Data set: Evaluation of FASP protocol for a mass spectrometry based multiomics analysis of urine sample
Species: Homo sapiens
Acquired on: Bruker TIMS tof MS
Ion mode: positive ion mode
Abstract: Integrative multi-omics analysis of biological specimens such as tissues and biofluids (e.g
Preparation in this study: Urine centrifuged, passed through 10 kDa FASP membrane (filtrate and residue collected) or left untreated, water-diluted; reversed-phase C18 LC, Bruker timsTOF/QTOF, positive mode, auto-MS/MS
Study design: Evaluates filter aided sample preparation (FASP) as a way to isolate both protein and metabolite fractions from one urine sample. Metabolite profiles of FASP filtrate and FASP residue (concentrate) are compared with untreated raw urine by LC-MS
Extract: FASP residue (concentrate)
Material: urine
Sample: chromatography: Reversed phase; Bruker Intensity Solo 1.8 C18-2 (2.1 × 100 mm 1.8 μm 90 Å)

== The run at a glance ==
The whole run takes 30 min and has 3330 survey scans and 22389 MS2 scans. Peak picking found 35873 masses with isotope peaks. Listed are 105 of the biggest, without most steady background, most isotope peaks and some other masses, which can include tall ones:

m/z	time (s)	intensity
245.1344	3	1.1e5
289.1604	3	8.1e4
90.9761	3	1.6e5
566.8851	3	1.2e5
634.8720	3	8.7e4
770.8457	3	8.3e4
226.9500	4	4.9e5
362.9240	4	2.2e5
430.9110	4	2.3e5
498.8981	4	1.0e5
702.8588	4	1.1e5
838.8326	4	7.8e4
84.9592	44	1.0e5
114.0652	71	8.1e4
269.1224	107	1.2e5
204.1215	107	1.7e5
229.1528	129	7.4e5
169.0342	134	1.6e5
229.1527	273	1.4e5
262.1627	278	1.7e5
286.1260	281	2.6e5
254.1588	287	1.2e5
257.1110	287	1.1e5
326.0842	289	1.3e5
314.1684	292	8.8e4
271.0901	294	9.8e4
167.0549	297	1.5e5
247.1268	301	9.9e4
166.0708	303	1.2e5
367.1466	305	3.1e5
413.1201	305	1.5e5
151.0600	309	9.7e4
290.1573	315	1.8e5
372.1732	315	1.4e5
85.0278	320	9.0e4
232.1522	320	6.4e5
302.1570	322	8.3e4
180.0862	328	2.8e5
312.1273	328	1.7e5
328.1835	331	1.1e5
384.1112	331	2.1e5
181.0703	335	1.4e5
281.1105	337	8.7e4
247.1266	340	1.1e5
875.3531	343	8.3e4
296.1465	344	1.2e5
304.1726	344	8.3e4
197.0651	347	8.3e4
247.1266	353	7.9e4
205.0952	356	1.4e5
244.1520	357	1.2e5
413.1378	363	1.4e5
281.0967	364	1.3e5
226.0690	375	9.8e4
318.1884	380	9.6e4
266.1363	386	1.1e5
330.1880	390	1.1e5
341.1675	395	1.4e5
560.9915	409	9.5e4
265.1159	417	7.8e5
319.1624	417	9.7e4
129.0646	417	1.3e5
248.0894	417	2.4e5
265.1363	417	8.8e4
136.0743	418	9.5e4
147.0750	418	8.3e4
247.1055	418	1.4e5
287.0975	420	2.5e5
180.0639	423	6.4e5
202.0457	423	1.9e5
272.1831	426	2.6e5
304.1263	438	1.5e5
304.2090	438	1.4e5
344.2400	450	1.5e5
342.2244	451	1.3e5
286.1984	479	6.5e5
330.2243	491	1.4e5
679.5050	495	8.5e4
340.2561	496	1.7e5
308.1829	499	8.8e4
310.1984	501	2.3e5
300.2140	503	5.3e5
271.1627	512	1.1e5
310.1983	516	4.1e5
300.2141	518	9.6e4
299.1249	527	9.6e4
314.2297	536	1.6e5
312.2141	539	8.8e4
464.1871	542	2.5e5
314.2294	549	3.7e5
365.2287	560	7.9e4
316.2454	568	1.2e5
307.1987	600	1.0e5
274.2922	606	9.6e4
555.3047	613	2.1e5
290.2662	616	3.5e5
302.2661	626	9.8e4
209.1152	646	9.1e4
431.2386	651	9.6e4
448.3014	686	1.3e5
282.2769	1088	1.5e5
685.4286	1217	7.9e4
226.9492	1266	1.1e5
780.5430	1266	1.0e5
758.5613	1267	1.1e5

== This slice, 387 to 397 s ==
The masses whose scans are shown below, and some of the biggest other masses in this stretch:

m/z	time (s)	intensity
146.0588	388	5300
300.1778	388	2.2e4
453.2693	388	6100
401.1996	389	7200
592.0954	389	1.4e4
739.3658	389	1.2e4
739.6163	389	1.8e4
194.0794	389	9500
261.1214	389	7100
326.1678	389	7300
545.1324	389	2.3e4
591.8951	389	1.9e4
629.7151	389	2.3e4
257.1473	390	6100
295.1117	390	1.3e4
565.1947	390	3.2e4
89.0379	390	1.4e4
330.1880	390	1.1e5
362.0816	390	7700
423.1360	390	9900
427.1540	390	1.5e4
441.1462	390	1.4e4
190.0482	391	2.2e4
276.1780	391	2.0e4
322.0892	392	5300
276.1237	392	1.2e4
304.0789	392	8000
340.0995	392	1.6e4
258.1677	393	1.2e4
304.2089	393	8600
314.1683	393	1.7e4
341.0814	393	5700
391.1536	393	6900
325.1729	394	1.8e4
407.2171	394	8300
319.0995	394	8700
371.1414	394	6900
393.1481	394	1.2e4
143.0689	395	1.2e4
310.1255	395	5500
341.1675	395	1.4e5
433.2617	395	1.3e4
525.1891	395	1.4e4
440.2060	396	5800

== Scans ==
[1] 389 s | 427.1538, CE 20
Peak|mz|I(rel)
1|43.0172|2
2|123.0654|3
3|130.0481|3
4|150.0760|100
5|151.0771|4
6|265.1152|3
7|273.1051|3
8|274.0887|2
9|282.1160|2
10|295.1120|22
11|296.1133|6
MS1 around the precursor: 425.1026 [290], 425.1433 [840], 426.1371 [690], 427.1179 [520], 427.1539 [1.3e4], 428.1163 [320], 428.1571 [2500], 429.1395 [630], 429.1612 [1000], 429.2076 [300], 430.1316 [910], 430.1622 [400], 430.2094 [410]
Tentatively CC(O)C(NC(=O)N(C)c1ncnc2c1ncn2C1OC(CO)C(O)C1O)C(=O)O (C16H22N6O8, [M+H]+).
Structure candidates for C16H22N6O8 [M+H]+, most likely first:
  CC(O)C(NC(=O)N(C)c1ncnc2c1ncn2C1OC(CO)C(O)C1O)C(=O)O, p=60%
  something else, p=40%
Fragment ions:
  m/z 150.0760 C6H8N5+

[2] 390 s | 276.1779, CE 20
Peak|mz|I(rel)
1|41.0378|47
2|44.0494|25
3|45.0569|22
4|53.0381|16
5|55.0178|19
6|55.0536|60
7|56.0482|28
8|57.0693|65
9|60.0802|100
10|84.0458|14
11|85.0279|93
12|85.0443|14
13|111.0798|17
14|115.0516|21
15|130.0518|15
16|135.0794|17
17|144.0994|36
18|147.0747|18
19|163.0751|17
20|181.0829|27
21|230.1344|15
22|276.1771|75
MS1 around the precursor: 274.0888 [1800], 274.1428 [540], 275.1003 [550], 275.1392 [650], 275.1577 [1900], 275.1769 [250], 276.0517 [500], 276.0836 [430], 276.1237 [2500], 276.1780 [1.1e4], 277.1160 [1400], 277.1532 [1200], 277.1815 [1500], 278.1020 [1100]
Lipid: CAR 6:0;O (C13H25NO5, [M+H]+). The places of the oxygens and of any double bond are not determined.
Fragment ions:
  m/z 41.0378 C3H5+
  m/z 44.0494 C2H6N+
  m/z 53.0381 C4H5+
  m/z 55.0178 C3H3O+
  m/z 55.0536 C4H7+
  m/z 56.0482 C3H6N+
  m/z 57.0693 C4H9+
  m/z 60.0802 C3H10N+
  m/z 85.0279 C4H5O2+
  m/z 111.0798 C7H11O+
  m/z 135.0794 C9H11O+
  m/z 163.0751 C10H11O2+
  m/z 276.1771 C13H26NO5+ (precursor)

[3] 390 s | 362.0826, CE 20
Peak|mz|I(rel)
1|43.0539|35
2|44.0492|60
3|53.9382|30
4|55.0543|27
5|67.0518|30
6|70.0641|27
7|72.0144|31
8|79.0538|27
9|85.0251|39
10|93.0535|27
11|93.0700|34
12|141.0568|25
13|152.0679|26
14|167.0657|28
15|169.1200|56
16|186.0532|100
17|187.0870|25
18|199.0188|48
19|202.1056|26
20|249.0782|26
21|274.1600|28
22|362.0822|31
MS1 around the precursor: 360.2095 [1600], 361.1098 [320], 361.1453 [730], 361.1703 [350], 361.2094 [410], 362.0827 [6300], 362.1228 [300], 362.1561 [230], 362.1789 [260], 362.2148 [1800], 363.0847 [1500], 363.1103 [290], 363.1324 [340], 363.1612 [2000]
Neutral losses: C6H8O6 to 186.0532. Small ions: 93.0535 C3H9O3+, 79.0538 C6H7+, 70.0641 C4H8N+, 55.0543 C4H7+, 44.0492 C2H6N+, 43.0539 C3H7+. Often a marker: 70.0641 (proline immonium); isomers are possible. No formula scored well. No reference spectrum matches.

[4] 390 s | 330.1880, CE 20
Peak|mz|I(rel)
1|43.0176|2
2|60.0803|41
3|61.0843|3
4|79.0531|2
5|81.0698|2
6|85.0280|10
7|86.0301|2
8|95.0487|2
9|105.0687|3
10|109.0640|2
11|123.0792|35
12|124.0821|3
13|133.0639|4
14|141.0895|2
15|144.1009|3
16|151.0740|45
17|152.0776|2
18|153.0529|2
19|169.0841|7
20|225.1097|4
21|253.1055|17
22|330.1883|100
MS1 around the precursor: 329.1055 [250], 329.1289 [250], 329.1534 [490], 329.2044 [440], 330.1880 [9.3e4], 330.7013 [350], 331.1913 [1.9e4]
C16H28NO6+; most likely C16H27NO6 as [M+H]+. No structure assigned.
Fragment ions:
  m/z 60.0803 C3H10N+
  m/z 79.0531 C6H7+
  m/z 81.0698 C6H9+
  m/z 85.0280 C4H5O2+
  m/z 105.0687 C8H9+
  m/z 123.0792 C8H11O+
  m/z 133.0639 C9H9O+
  m/z 144.1009 C7H14NO2+
  m/z 151.0740 C9H11O2+
  m/z 153.0529 C8H9O3+
  m/z 169.0841 C9H13O3+
  m/z 225.1097 C12H17O4+
  m/z 253.1055 C13H17O5+
  m/z 330.1883 C16H28NO6+ (precursor)

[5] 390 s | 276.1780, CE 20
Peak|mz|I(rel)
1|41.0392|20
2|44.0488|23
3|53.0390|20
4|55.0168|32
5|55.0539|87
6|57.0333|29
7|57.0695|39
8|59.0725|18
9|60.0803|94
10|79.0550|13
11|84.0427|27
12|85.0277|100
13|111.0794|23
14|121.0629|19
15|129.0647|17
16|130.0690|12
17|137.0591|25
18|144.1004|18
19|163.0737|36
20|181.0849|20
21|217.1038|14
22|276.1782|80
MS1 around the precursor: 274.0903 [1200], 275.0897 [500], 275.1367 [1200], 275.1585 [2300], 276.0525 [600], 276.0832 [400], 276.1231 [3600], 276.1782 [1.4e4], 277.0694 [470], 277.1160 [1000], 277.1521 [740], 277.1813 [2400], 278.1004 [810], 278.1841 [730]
Level 3: CAR 6:0;O | C13H25NO5 | [M+H]+.
Fragment ions:
  m/z 41.0392 C3H5+
  m/z 44.0488 C2H6N+
  m/z 53.0390 C4H5+
  m/z 55.0168 C3H3O+
  m/z 55.0539 C4H7+
  m/z 57.0333 C3H5O+
  m/z 57.0695 C4H9+
  m/z 60.0803 C3H10N+
  m/z 85.0277 C4H5O2+
  m/z 111.0794 C7H11O+
  m/z 137.0591 C8H9O2+
  m/z 144.1004 C7H14NO2+
  m/z 163.0737 C10H11O2+
  m/z 181.0849 C10H13O3+
  m/z 276.1782 C13H26NO5+ (precursor)

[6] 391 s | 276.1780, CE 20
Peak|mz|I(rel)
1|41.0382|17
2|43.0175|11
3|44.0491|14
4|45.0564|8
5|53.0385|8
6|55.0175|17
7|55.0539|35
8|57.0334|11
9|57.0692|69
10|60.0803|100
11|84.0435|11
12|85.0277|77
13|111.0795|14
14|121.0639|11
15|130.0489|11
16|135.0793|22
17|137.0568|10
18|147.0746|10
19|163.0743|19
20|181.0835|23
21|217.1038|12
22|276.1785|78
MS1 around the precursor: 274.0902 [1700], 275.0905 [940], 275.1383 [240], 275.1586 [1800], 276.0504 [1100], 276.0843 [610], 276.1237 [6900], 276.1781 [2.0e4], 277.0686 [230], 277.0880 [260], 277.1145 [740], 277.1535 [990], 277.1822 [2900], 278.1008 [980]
Lipid: CAR 6:0;O (C13H25NO5, [M+H]+).
Fragment ions:
  m/z 41.0382 C3H5+
  m/z 43.0175 C2H3O+
  m/z 44.0491 C2H6N+
  m/z 53.0385 C4H5+
  m/z 55.0175 C3H3O+
  m/z 55.0539 C4H7+
  m/z 57.0334 C3H5O+
  m/z 57.0692 C4H9+
  m/z 60.0803 C3H10N+
  m/z 84.0435 C4H6NO+
  m/z 85.0277 C4H5O2+
  m/z 111.0795 C7H11O+
  m/z 121.0639 C8H9O+
  m/z 130.0489 C5H8NO3+
  m/z 135.0793 C9H11O+
  m/z 163.0743 C10H11O2+
  m/z 276.1785 C13H26NO5+ (precursor)

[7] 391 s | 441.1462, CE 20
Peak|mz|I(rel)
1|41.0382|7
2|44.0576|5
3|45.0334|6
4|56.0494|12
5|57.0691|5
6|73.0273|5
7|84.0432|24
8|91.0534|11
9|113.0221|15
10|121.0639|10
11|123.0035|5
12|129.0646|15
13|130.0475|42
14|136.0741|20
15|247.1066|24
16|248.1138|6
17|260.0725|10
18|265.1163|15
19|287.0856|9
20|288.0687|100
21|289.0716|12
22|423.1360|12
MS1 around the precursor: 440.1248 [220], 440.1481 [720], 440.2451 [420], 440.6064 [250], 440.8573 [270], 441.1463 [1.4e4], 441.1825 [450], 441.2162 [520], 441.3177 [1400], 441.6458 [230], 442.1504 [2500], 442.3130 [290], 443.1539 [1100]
Best ion formula, uncertain: C19H25N2O10+.
Fragment ions:
  m/z 41.0382 C3H5+
  m/z 45.0334 C2H5O+
  m/z 56.0494 C3H6N+
  m/z 57.0691 C4H9+
  m/z 73.0273 C3H5O2+
  m/z 84.0432 C4H6NO+
  m/z 91.0534 C7H7+
  m/z 113.0221 C5H5O3+
  m/z 121.0639 C8H9O+
  m/z 129.0646 C5H9N2O2+
  m/z 136.0741 C8H10NO+
  m/z 247.1066 C13H15N2O3+
  m/z 265.1163 C13H17N2O4+
  m/z 287.0856 C11H15N2O7+
  m/z 288.0687 C11H14NO8+
  m/z 423.1360 C19H23N2O9+ (loss of H2O)

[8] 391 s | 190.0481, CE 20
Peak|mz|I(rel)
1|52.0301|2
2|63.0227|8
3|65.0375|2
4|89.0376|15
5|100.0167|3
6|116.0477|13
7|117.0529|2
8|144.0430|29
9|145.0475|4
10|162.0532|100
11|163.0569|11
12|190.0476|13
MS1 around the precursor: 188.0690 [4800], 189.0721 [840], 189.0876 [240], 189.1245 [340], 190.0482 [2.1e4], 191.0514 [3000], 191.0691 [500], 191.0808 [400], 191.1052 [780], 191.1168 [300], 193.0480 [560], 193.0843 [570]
Likely Kynurenic acid, O=C(O)c1cc(=O)c2ccccc2[nH]1 (C10H7NO3, [M+H]+).
Structure candidates for C10H7NO3 [M+H]+, most likely first:
  Kynurenic acid, O=C(O)c1cc(=O)c2ccccc2[nH]1, p=77%
  8-hydroxy-2-quinolinecarboxylic acid, O=C(O)c1ccc2cccc(O)c2n1, p=5%
  something else, p=18%
Fragment ions:
  m/z 63.0227 C5H3+
  m/z 89.0376 C7H5+
  m/z 116.0477 C8H6N+ (loss of C2H2O3)
  m/z 144.0430 C9H6NO+ (loss of CH2O2)
  m/z 162.0532 C9H8NO2+ (loss of CO)
  m/z 190.0476 C10H8NO3+ (precursor)

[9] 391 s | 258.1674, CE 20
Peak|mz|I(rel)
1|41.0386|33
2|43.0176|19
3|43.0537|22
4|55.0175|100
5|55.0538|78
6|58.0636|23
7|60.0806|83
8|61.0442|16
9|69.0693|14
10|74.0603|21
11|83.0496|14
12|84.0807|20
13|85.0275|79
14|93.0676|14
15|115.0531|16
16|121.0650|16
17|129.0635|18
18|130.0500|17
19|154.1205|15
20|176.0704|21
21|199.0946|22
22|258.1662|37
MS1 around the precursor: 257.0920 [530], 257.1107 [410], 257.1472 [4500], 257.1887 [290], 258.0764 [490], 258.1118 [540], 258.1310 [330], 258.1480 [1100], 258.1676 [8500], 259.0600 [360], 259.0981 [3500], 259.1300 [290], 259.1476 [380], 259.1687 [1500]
[M+H]+ of CAR 6:1, C13H23NO4 (rule-based lipid annotation). The chain is known only by its carbons and double bonds.
Fragment ions:
  m/z 41.0386 C3H5+
  m/z 43.0176 C2H3O+
  m/z 43.0537 C3H7+
  m/z 55.0175 C3H3O+
  m/z 55.0538 C4H7+
  m/z 60.0806 C3H10N+
  m/z 69.0693 C5H9+
  m/z 74.0603 C3H8NO+
  m/z 84.0807 C5H10N+
  m/z 85.0275 C4H5O2+
  m/z 115.0531 C9H7+
  m/z 199.0946 C10H15O4+ (loss of C3H9N)
  m/z 258.1662 C13H24NO4+ (precursor)

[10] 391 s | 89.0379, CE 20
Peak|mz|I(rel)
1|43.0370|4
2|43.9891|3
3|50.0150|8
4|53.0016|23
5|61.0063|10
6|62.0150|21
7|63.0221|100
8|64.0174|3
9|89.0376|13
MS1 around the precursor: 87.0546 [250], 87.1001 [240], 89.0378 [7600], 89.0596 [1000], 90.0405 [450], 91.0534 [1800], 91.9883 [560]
Appears at about the same time as scan 8, which has this ion among its fragments, so it may be a piece broken off in the ion source. From this scan alone: Best ion formula, uncertain: C7H5+.
Fragment ions:
  m/z 63.0221 C5H3+ (loss of C2H2)
  m/z 89.0376 C7H5+ (precursor)

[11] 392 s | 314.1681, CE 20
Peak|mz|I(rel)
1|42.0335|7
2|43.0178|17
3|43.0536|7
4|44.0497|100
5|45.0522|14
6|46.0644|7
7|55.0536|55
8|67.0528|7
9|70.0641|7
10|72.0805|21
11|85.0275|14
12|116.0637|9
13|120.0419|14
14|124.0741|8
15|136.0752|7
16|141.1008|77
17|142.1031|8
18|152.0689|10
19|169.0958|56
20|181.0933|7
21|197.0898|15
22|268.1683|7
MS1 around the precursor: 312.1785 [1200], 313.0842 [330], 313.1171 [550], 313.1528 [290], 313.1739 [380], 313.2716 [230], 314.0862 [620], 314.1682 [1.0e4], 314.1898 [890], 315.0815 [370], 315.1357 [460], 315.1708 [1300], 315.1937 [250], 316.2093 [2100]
Best ion formula, uncertain: C14H24N3O5+.
Fragment ions:
  m/z 42.0335 C2H4N+
  m/z 43.0178 C2H3O+
  m/z 43.0536 C3H7+
  m/z 44.0497 C2H6N+
  m/z 46.0644 C2H8N+
  m/z 55.0536 C4H7+
  m/z 67.0528 C5H7+
  m/z 70.0641 C4H8N+
  m/z 72.0805 C4H10N+
  m/z 85.0275 C4H5O2+
  m/z 124.0741 C7H10NO+
  m/z 136.0752 C8H10NO+
  m/z 141.1008 C7H13N2O+
  m/z 152.0689 C8H10NO2+
  m/z 169.0958 C8H13N2O2+
  m/z 197.0898 C9H13N2O3+

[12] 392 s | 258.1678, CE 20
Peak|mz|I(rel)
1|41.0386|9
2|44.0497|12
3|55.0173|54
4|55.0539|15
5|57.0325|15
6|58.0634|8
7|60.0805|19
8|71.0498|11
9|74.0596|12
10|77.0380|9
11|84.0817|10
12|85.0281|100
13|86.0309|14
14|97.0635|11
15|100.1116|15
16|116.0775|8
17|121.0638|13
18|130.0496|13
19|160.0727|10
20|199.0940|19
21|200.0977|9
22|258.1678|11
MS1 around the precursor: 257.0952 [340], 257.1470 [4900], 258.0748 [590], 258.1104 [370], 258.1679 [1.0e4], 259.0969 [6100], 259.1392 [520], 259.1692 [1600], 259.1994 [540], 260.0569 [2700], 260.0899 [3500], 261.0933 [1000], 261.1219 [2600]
[M+H]+ of CAR 6:1, C13H23NO4 (rule-based lipid annotation).
Fragment ions:
  m/z 41.0386 C3H5+
  m/z 44.0497 C2H6N+
  m/z 55.0173 C3H3O+
  m/z 55.0539 C4H7+
  m/z 57.0325 C3H5O+
  m/z 60.0805 C3H10N+
  m/z 74.0596 C3H8NO+
  m/z 77.0380 C6H5+
  m/z 85.0281 C4H5O2+
  m/z 97.0635 C6H9O+
  m/z 100.1116 C6H14N+
  m/z 121.0638 C8H9O+
  m/z 130.0496 C5H8NO3+
  m/z 258.1678 C13H24NO4+ (precursor)

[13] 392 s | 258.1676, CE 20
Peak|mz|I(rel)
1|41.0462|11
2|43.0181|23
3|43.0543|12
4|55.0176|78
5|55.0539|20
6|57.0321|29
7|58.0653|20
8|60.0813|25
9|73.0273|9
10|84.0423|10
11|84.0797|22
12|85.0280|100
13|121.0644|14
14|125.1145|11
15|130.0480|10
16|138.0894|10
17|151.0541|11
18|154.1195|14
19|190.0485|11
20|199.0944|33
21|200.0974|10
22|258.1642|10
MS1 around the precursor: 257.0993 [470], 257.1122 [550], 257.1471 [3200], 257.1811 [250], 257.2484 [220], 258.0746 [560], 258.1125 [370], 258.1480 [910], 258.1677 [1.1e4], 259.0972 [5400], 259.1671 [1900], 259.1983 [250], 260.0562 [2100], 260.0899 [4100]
Fragments are those of a acylcarnitine. Mass fits CAR 6:1, C13H23NO4, as [M+H]+. The chain is known only by its carbons and double bonds.
Fragment ions:
  m/z 43.0181 C2H3O+
  m/z 43.0543 C3H7+
  m/z 55.0176 C3H3O+
  m/z 55.0539 C4H7+
  m/z 57.0321 C3H5O+
  m/z 58.0653 C3H8N+
  m/z 60.0813 C3H10N+
  m/z 73.0273 C3H5O2+
  m/z 84.0797 C5H10N+
  m/z 85.0280 C4H5O2+
  m/z 121.0644 C8H9O+
  m/z 130.0480 C5H8NO3+
  m/z 138.0894 C8H12NO+
  m/z 199.0944 C10H15O4+ (loss of C3H9N)

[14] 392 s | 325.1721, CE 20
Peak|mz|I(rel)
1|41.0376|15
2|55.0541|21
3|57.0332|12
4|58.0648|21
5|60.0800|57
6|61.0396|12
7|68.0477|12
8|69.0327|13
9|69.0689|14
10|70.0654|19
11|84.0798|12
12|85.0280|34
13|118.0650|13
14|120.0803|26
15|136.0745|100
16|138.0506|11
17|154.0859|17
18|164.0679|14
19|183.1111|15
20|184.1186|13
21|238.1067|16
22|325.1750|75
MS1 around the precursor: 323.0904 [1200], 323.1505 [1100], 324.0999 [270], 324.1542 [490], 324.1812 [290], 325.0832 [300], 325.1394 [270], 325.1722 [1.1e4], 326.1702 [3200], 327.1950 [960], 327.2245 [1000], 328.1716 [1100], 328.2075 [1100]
Small ions: 120.0803 C8H10N+, 85.0280 C4H5O2+, 84.0798 C5H10N+, 69.0689 C5H9+, 69.0327 C4H5O+, 60.0800 C3H10N+, 58.0648 C3H8N+, 57.0332 C3H5O+, 55.0541 C4H7+. Often a marker: 120.0803 (phenylalanine immonium), 85.0280 (the acylcarnitine marker); isomers are possible. Tentative formulas, best first: C16H25N2O5+ 0.13. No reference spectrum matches.

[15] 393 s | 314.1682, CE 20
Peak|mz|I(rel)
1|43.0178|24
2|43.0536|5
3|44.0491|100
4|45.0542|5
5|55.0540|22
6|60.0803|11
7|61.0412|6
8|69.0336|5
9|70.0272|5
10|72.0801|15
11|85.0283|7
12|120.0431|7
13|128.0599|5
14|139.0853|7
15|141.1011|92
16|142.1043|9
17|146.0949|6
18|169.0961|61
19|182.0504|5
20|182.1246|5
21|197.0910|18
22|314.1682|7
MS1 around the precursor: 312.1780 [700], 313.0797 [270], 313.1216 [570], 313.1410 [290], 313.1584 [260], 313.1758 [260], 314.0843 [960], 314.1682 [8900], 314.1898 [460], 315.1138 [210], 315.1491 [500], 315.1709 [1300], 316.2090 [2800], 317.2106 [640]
Best ion formula, uncertain: C14H24N3O5+.
Fragment ions:
  m/z 43.0178 C2H3O+
  m/z 43.0536 C3H7+
  m/z 44.0491 C2H6N+
  m/z 55.0540 C4H7+
  m/z 60.0803 C3H10N+
  m/z 69.0336 C4H5O+
  m/z 72.0801 C4H10N+
  m/z 85.0283 C4H5O2+
  m/z 120.0431 C7H6NO+
  m/z 139.0853 C7H11N2O+
  m/z 141.1011 C7H13N2O+
  m/z 146.0949 C10H12N+
  m/z 169.0961 C8H13N2O2+
  m/z 197.0910 C9H13N2O3+
  m/z 314.1682 C14H24N3O5+ (precursor)

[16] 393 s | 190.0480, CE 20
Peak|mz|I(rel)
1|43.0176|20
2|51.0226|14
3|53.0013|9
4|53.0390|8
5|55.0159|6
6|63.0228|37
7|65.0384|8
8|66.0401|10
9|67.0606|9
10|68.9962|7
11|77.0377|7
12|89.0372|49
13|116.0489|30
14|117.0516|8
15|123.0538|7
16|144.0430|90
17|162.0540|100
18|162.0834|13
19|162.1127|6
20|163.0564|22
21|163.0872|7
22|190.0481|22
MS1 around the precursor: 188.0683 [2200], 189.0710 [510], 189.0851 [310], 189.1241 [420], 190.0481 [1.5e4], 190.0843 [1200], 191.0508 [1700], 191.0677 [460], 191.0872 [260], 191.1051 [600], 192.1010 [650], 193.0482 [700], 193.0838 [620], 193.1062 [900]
C10H8NO3+; most likely C10H7NO3 as [M+H]+. No structure assigned.
Fragment ions:
  m/z 43.0176 C2H3O+
  m/z 51.0226 C4H3+
  m/z 53.0013 C3HO+
  m/z 53.0390 C4H5+
  m/z 63.0228 C5H3+
  m/z 65.0384 C5H5+
  m/z 68.9962 C3HO2+
  m/z 77.0377 C6H5+
  m/z 89.0372 C7H5+
  m/z 116.0489 C8H6N+ (loss of C2H2O3)
  m/z 144.0430 C9H6NO+ (loss of CH2O2)
  m/z 162.0540 C9H8NO2+ (loss of CO)
  m/z 190.0481 C10H8NO3+ (precursor)

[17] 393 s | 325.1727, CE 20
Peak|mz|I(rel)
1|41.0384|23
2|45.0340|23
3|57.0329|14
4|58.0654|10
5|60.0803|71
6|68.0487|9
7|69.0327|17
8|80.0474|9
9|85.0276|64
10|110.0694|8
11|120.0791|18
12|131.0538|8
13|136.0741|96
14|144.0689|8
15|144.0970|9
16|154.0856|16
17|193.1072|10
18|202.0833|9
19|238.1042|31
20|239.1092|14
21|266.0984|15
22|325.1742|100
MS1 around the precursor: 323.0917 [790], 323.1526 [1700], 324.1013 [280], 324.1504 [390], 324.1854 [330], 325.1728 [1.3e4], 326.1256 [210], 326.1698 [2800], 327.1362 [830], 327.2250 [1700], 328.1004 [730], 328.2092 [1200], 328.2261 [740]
Small ions: 154.0856 C8H12NO2+, 85.0276 C4H5O2+, 69.0327 C4H5O+, 68.0487 C4H6N+, 60.0803 C3H10N+, 57.0329 C3H5O+, 41.0384 C3H5+. Often a marker: 85.0276 (the acylcarnitine marker); isomers are possible. No formula scored well. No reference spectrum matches.

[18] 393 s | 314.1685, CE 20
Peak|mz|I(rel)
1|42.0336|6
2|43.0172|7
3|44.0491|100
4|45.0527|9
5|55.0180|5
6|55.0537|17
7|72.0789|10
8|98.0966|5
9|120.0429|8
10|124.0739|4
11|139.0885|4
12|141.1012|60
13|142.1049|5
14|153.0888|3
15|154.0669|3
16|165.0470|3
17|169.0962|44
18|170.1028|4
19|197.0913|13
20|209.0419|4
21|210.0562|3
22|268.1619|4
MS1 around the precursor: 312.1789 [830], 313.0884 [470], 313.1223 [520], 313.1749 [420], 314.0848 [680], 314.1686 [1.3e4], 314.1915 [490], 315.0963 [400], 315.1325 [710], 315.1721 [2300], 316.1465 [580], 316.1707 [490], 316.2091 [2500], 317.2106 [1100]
Best ion formula, uncertain: C14H24N3O5+.
Fragment ions:
  m/z 42.0336 C2H4N+
  m/z 43.0172 C2H3O+
  m/z 44.0491 C2H6N+
  m/z 55.0180 C3H3O+
  m/z 55.0537 C4H7+
  m/z 98.0966 C6H12N+
  m/z 120.0429 C7H6NO+
  m/z 141.1012 C7H13N2O+
  m/z 169.0962 C8H13N2O2+
  m/z 197.0913 C9H13N2O3+

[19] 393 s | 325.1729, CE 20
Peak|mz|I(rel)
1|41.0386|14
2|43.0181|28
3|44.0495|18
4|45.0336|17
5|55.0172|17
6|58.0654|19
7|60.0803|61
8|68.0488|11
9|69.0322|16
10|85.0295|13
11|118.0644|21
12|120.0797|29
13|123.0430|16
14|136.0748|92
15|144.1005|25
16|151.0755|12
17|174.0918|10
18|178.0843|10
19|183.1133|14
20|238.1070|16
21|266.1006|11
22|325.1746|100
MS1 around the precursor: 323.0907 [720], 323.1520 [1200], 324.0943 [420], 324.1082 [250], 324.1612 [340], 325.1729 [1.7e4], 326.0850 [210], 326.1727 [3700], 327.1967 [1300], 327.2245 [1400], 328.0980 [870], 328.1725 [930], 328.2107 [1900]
Best ion formula, uncertain: C16H25N2O5+. This spectrum alone may not be enough to confirm it.
Fragment ions:
  m/z 41.0386 C3H5+
  m/z 43.0181 C2H3O+
  m/z 44.0495 C2H6N+
  m/z 45.0336 C2H5O+
  m/z 55.0172 C3H3O+
  m/z 58.0654 C3H8N+
  m/z 60.0803 C3H10N+
  m/z 68.0488 C4H6N+
  m/z 69.0322 C4H5O+
  m/z 118.0644 C8H8N+
  m/z 120.0797 C8H10N+
  m/z 123.0430 C7H7O2+
  m/z 136.0748 C8H10NO+
  m/z 144.1005 C7H14NO2+
  m/z 178.0843 C10H12NO2+
  m/z 266.1006 C13H16NO5+ (loss of C3H9N)
  m/z 325.1746 C16H25N2O5+ (precursor)

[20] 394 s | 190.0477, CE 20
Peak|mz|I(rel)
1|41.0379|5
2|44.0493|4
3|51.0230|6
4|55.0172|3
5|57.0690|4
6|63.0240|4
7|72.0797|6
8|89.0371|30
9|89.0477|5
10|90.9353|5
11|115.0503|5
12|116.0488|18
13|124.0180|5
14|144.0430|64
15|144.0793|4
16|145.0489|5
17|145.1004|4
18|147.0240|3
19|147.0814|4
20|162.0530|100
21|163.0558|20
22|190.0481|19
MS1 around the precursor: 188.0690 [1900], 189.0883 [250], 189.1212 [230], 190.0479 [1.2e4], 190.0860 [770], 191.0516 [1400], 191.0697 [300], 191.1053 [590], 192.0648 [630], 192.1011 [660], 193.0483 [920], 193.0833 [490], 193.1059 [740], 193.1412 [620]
C10H8NO3+; most likely C10H7NO3 as [M+H]+. No structure assigned. A better scan would help confirm this.
Fragment ions:
  m/z 51.0230 C4H3+
  m/z 89.0371 C7H5+
  m/z 116.0488 C8H6N+ (loss of C2H2O3)
  m/z 144.0430 C9H6NO+ (loss of CH2O2)
  m/z 162.0530 C9H8NO2+ (loss of CO)
  m/z 190.0481 C10H8NO3+ (precursor)

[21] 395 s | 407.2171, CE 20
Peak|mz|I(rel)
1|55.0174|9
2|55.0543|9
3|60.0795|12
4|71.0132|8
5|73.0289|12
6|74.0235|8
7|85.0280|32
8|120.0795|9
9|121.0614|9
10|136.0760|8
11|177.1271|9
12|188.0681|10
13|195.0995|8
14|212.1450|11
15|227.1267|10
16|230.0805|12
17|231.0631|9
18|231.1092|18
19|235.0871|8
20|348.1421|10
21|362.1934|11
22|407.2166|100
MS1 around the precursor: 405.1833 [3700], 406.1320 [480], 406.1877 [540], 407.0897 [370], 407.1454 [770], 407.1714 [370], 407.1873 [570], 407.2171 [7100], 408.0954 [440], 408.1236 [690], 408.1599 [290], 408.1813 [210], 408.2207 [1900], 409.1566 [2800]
Small ions: 120.0795 C8H10N+, 85.0280 C4H5O2+, 74.0235 C2H4NO2+, 55.0543 C4H7+, 55.0174 C3H3O+. Often a marker: 120.0795 (phenylalanine immonium), 85.0280 (the acylcarnitine marker); isomers are possible. No formula scored well. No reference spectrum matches.

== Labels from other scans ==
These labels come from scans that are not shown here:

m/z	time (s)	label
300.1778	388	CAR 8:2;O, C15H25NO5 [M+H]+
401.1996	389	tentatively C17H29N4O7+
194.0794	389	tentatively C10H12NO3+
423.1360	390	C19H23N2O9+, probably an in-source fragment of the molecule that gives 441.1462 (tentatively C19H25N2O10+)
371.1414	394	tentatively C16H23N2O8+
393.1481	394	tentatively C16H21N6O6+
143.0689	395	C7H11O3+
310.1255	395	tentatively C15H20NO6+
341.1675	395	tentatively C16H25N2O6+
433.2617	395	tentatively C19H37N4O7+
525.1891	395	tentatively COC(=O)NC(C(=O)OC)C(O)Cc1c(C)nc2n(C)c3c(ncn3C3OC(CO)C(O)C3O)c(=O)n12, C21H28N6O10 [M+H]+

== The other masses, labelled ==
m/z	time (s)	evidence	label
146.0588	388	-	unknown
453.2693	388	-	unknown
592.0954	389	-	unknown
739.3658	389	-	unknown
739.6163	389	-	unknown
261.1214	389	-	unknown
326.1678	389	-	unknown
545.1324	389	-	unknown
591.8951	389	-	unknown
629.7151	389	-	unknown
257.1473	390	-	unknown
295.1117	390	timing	probably an in-source fragment of the molecule that gives 427.1540 (C16H22N6O8)
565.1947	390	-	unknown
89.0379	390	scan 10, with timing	C7H5+, probably an in-source fragment of the molecule that gives 190.0482 (likely Kynurenic acid)
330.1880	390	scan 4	probably C16H27NO6 [M+H]+
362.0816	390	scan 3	unknown
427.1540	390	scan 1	tentatively CC(O)C(NC(=O)N(C)c1ncnc2c1ncn2C1OC(CO)C(O)C1O)C(=O)O, C16H22N6O8 [M+H]+
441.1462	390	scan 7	tentatively C19H25N2O10+
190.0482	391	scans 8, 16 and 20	likely Kynurenic acid, C10H7NO3 [M+H]+
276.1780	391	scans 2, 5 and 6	CAR 6:0;O, C13H25NO5 [M+H]+
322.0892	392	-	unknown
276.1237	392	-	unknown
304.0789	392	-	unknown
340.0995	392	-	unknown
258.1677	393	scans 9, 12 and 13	CAR 6:1, C13H23NO4 [M+H]+
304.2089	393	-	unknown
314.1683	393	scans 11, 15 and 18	tentatively C14H24N3O5+
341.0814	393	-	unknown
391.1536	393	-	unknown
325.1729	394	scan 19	tentatively C16H25N2O5+
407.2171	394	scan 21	unknown
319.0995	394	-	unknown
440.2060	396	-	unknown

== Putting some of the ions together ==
- At 390 s, 2 masses probably come from one molecule, tentatively CC(O)C(NC(=O)N(C)c1ncnc2c1ncn2C1OC(CO)C(O)C1O)C(=O)O (C16H22N6O8): 427.1540 [M+H]+ and 295.1117 fragment.
- At 391 s, 2 masses probably come from one molecule, likely Kynurenic acid (C10H7NO3): 190.0482 [M+H]+ and 89.0379 fragment.